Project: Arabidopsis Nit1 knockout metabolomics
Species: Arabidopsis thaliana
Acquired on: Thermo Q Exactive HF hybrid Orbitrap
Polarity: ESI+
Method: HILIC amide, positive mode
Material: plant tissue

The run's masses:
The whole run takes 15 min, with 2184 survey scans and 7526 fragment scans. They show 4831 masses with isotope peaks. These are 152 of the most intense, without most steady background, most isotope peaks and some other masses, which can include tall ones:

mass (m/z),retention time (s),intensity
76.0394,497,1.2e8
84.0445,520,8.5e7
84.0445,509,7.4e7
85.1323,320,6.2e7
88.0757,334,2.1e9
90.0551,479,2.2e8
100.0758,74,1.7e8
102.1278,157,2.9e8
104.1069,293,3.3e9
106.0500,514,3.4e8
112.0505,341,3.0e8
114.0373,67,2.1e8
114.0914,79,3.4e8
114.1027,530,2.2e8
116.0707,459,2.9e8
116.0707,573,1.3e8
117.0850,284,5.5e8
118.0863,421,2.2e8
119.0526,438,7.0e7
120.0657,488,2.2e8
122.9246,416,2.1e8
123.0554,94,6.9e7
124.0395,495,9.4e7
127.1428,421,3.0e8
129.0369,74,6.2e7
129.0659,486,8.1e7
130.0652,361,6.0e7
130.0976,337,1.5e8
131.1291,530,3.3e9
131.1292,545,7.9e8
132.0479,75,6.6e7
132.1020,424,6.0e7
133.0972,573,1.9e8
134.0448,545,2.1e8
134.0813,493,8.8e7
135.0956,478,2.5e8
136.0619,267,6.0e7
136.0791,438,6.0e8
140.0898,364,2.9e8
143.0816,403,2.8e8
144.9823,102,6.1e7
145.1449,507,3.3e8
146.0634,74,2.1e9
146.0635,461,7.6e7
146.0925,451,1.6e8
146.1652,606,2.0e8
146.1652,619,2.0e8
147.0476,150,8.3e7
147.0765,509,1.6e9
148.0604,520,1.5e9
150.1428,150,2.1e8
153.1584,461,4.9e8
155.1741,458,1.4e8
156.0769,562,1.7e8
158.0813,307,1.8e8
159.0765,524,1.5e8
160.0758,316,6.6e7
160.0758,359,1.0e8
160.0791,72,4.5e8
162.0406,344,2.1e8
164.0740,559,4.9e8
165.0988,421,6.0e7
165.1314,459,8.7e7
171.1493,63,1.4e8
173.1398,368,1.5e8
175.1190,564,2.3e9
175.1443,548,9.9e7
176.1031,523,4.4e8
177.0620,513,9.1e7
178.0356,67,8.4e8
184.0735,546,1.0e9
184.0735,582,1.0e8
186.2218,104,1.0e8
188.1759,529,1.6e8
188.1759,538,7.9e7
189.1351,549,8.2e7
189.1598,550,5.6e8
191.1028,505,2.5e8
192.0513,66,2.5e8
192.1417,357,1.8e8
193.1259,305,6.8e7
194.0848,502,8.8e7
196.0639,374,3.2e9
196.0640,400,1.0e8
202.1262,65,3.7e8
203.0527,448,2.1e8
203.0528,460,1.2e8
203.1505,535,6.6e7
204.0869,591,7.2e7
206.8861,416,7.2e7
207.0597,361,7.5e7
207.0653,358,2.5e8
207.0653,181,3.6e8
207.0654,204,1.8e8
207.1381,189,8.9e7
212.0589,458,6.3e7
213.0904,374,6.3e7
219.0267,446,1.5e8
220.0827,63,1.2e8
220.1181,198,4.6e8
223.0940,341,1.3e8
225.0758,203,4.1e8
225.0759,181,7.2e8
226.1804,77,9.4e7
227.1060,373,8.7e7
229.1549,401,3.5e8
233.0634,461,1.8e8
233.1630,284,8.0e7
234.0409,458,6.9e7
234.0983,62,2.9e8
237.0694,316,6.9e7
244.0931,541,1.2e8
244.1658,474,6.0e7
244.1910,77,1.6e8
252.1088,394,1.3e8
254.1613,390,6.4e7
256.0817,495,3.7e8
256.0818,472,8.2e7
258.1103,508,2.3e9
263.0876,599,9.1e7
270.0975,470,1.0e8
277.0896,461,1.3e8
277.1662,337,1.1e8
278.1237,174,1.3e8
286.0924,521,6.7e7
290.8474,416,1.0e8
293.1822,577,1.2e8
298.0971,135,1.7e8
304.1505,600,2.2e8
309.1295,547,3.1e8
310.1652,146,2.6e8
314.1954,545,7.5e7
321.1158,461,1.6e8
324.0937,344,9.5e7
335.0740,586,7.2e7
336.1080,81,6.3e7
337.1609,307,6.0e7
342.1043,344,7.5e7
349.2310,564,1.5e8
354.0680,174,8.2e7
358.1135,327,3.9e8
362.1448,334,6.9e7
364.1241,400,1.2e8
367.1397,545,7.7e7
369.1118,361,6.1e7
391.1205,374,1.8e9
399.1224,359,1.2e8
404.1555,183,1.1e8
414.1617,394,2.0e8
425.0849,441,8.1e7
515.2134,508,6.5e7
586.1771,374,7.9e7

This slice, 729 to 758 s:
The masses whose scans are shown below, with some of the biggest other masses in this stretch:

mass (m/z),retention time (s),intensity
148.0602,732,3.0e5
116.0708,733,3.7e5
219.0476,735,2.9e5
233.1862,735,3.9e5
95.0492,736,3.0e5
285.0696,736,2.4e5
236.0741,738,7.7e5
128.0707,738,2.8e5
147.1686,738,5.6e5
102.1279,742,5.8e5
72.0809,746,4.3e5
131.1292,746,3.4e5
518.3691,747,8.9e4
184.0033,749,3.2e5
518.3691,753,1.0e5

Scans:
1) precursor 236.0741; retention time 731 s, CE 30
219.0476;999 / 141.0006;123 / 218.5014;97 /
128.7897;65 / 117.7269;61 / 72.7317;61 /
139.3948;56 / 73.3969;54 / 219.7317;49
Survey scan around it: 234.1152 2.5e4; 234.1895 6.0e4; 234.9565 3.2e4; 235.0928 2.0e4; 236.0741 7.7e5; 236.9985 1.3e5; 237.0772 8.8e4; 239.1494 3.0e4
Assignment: Diphenylsulfone, O=S(=O)(c1ccccc1)c1ccccc1; C12H10O2S, [M+NH4]+. No standard was run. (p = 0.95). Likely class: Benzene and substituted derivatives.
Peak assignments:
  141.0006 C6H5O2S+ from *S(=O)(=O)c1ccccc1
  219.0476 C12H11O2S+
Candidates for C12H10O2S [M+NH4]+, with the chance of each:
  Diphenylsulfone, O=S(=O)(c1ccccc1)c1ccccc1 95%
  other 5%

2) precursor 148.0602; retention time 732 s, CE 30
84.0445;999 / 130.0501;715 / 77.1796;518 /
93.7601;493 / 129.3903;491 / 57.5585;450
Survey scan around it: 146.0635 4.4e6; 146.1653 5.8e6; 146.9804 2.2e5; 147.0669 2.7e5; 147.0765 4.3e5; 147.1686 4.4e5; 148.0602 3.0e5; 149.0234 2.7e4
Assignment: Composition C5H10NO4+; not identified further. A better scan would help confirm this. Much of the strong signal is not assigned to this ion.

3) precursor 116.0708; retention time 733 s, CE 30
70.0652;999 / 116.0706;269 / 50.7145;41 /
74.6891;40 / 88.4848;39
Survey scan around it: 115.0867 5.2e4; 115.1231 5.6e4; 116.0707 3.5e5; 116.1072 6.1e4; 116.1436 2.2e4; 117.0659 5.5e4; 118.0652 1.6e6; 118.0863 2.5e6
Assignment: Likely Proline, O=C(O)C1CCCN1 (C5H9NO2, [M+H]+). (p = 0.84). Likely class: Carboxylic acids and derivatives. A better scan would help confirm this.
Peak assignments:
  70.0652 C4H8N+ pyrrolinium (proline/pyrrolidine immonium)
  116.0706 C5H10NO2+ (precursor)
Candidates for C5H9NO2 [M+H]+, with the chance of each:
  Proline, O=C(O)C1CCCN1 84%
  other 16%

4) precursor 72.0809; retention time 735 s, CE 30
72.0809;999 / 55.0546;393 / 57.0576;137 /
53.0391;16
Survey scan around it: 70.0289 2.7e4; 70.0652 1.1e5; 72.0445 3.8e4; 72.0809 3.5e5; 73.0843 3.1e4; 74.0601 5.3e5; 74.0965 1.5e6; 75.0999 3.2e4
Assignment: Composition C4H10N+; not identified further. Possibly formed in the source. (p = 1.00).
Peak assignments:
  55.0546 C4H7+
  72.0809 C4H10N+ (precursor)

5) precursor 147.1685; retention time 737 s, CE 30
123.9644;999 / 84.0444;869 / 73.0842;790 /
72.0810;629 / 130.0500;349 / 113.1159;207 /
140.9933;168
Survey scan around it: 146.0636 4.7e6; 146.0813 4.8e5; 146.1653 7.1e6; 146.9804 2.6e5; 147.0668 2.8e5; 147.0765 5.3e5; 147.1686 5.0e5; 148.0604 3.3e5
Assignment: Composition C7H20N3+; not identified further. The selected precursor is its M+1 isotope peak. The spectrum may be mixed.

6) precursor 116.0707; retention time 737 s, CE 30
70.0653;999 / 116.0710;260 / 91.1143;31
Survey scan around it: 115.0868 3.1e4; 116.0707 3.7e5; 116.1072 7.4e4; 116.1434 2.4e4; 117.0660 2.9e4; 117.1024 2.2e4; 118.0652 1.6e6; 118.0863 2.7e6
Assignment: Likely formula C5H9NO2 ([M+H]+, ion C5H10NO2+). (p = 0.73). Likely class: Carboxylic acids and derivatives. A better scan would help confirm this.
Peak assignments:
  70.0653 C4H8N+
  116.0710 C5H10NO2+ (precursor)
Candidates for C5H9NO2 [M+H]+, with the chance of each:
  Proline, O=C(O)C1CCCN1 32%
  other 68%

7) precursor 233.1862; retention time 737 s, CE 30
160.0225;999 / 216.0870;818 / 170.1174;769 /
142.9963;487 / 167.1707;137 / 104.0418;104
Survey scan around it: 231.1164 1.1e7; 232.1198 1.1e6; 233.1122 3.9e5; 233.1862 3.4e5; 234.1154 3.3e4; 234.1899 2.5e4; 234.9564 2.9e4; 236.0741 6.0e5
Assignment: Tentative composition C11H25N2O3+. Much of the strong signal is not assigned to this ion. The spectrum may be mixed.

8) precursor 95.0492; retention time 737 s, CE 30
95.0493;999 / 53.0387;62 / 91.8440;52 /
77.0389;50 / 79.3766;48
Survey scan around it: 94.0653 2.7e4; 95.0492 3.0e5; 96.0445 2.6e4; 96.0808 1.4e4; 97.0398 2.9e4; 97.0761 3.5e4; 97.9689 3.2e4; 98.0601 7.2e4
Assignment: Likely formula C6H6O ([M+H]+, ion C6H7O+). (p = 0.90).
Peak assignments:
  53.0387 C4H5+
  77.0389 C6H5+
  95.0493 C6H7O+ (precursor)
Candidates for C6H6O [M+H]+, with the chance of each:
  Phenol, Oc1ccccc1 19%
  bicyclo[2.2.0]hex-5-en-2-one, O=C1CC2C=CC12 8%
  tricyclo[3.1.0.02,6]hexan-3-one, O=C1CC2C3C1C23 5%
  other 68%

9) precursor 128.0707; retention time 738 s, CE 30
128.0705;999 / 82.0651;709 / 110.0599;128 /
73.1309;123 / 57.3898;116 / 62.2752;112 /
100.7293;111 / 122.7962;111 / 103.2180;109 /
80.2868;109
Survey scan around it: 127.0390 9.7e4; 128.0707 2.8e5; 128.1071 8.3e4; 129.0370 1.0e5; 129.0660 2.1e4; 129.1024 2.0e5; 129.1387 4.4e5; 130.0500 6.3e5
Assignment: Likely formula C6H9NO2 ([M+H]+, ion C6H10NO2+). A better scan would help confirm this. (p = 0.72).
Peak assignments:
  82.0651 C5H8N+
  110.0599 C6H8NO+
  128.0705 C6H10NO2+ (precursor)

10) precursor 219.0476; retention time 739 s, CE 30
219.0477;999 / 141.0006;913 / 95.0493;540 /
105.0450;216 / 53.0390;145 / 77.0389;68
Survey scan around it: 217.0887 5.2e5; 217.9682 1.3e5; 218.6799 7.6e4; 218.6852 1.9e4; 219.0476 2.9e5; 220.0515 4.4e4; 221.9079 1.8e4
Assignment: Likely Diphenylsulfone, O=S(=O)(c1ccccc1)c1ccccc1 (C12H10O2S, [M+H]+). (p = 0.90). Likely class: Benzene and substituted derivatives.
Peak assignments:
  53.0390 C4H5+
  77.0389 C6H5+ phenyl
  95.0493 C6H7O+
  141.0006 C6H5O2S+ from *S(=O)(=O)c1ccccc1
  219.0477 C12H11O2S+ (precursor)
Candidates for C12H10O2S [M+H]+, with the chance of each:
  Diphenylsulfone, O=S(=O)(c1ccccc1)c1ccccc1 90%
  other 10%

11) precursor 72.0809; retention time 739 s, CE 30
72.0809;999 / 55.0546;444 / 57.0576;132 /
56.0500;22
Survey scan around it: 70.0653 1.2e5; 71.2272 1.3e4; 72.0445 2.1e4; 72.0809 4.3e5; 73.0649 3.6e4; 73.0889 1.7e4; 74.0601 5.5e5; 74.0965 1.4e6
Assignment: Tentative composition C4H10N+. Possibly formed in the source. (p = 0.87).
Peak assignments:
  55.0546 C4H7+
  56.0500 C3H6N+
  72.0809 C4H10N+ (precursor)

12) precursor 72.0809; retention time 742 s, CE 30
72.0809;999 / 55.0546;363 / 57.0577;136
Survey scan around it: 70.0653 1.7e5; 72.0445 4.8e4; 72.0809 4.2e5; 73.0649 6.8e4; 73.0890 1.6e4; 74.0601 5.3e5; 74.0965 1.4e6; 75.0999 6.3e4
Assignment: Composition C4H10N+; not identified further. Possibly formed in the source. (p = 1.00).
Peak assignments:
  55.0546 C4H7+
  72.0809 C4H10N+ (precursor)

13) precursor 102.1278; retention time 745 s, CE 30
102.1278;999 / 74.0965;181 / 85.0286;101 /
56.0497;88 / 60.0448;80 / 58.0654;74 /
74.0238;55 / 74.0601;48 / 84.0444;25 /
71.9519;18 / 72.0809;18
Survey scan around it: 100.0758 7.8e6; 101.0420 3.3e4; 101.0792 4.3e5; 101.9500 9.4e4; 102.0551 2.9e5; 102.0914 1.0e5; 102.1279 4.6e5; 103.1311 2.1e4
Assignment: [M+H]+ of C6H15N; best candidate, uncertain: Triethylamine, CCN(CC)CC. The spectrum may be mixed.

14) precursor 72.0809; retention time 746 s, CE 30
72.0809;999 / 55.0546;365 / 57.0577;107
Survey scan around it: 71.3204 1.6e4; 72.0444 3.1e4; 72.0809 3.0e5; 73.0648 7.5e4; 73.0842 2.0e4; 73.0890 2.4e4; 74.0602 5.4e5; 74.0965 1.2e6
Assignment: Composition C4H10N+; not identified further. Possibly formed in the source. (p = 1.00).
Peak assignments:
  55.0546 C4H7+
  72.0809 C4H10N+ (precursor)

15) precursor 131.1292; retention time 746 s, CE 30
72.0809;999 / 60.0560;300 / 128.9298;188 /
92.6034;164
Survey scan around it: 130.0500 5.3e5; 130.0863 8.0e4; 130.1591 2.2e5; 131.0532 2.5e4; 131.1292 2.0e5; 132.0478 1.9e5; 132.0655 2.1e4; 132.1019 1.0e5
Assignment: Likely formula C5H14N4 ([M+H]+, ion C5H15N4+). (p = 0.86).
Peak assignments:
  72.0809 C4H10N+
Candidates for C5H14N4 [M+H]+, with the chance of each:
  Agmatine, N=C(N)NCCCCN 36%
  4-(Aminobutyl)guanidine, CCCC(N)NC(=N)N 9%
  other 55%

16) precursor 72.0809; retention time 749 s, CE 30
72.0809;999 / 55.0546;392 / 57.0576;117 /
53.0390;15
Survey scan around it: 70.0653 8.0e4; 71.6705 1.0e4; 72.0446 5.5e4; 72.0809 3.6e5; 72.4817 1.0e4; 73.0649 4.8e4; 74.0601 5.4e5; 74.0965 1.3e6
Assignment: Composition C4H10N+; not identified further. Possibly formed in the source. (p = 1.00).
Peak assignments:
  55.0546 C4H7+
  72.0809 C4H10N+ (precursor)

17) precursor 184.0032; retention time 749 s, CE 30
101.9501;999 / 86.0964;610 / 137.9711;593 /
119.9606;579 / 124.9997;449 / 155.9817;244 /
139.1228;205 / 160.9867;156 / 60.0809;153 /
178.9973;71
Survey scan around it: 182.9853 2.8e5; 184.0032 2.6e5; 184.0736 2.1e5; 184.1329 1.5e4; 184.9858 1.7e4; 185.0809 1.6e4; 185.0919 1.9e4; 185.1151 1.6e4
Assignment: Reads as inorganic or metal-containing ion. A better scan would help confirm this. (p = 0.78)

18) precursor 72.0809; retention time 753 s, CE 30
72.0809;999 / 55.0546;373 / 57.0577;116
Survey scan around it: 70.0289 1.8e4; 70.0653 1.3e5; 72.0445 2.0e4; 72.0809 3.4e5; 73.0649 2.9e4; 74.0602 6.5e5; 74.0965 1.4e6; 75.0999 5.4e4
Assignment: Composition C4H10N+; not identified further. Possibly formed in the source. (p = 1.00).
Peak assignments:
  55.0546 C4H7+
  72.0809 C4H10N+ (precursor)

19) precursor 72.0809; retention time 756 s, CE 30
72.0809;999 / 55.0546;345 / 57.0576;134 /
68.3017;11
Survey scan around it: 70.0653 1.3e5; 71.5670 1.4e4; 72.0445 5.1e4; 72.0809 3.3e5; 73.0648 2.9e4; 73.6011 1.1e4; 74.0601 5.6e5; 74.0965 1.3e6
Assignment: Composition C4H10N+; not identified further. Possibly formed in the source. (p = 1.00).
Peak assignments:
  55.0546 C4H7+
  72.0809 C4H10N+ (precursor)

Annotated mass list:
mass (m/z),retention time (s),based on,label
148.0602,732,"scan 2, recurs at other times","probably C5H10NO4+ (the spectrum may be mixed) (perhaps background, or a peak's tail)"
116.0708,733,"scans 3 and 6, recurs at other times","likely Proline, C5H9NO2 [M+H]+ (perhaps background, or a peak's tail)"
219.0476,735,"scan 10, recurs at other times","likely Diphenylsulfone, C12H10O2S [M+H]+, usually a lab contaminant (perhaps background, or a peak's tail)"
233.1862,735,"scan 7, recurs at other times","tentatively C11H25N2O3+ (the spectrum may be mixed) (perhaps background, or a peak's tail)"
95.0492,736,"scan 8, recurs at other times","probably C6H6O [M+H]+ (perhaps background, or a peak's tail)"
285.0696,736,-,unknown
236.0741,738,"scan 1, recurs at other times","Diphenylsulfone, C12H10O2S [M+NH4]+, usually a lab contaminant (perhaps background, or a peak's tail)"
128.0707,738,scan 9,probably C6H9NO2 [M+H]+
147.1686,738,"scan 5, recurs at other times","perhaps an isotope peak of C7H20N3+ (perhaps background, or a peak's tail)"
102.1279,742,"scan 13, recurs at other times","tentatively Triethylamine, C6H15N [M+H]+ (the spectrum may be mixed), usually a lab contaminant (perhaps background, or a peak's tail)"
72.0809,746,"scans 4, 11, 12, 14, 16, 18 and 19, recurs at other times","C4H10N+ (perhaps background, or a peak's tail)"
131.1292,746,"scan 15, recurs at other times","probably C5H14N4 [M+H]+ (perhaps background, or a peak's tail)"
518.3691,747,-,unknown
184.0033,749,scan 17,probably an inorganic or metal-containing ion
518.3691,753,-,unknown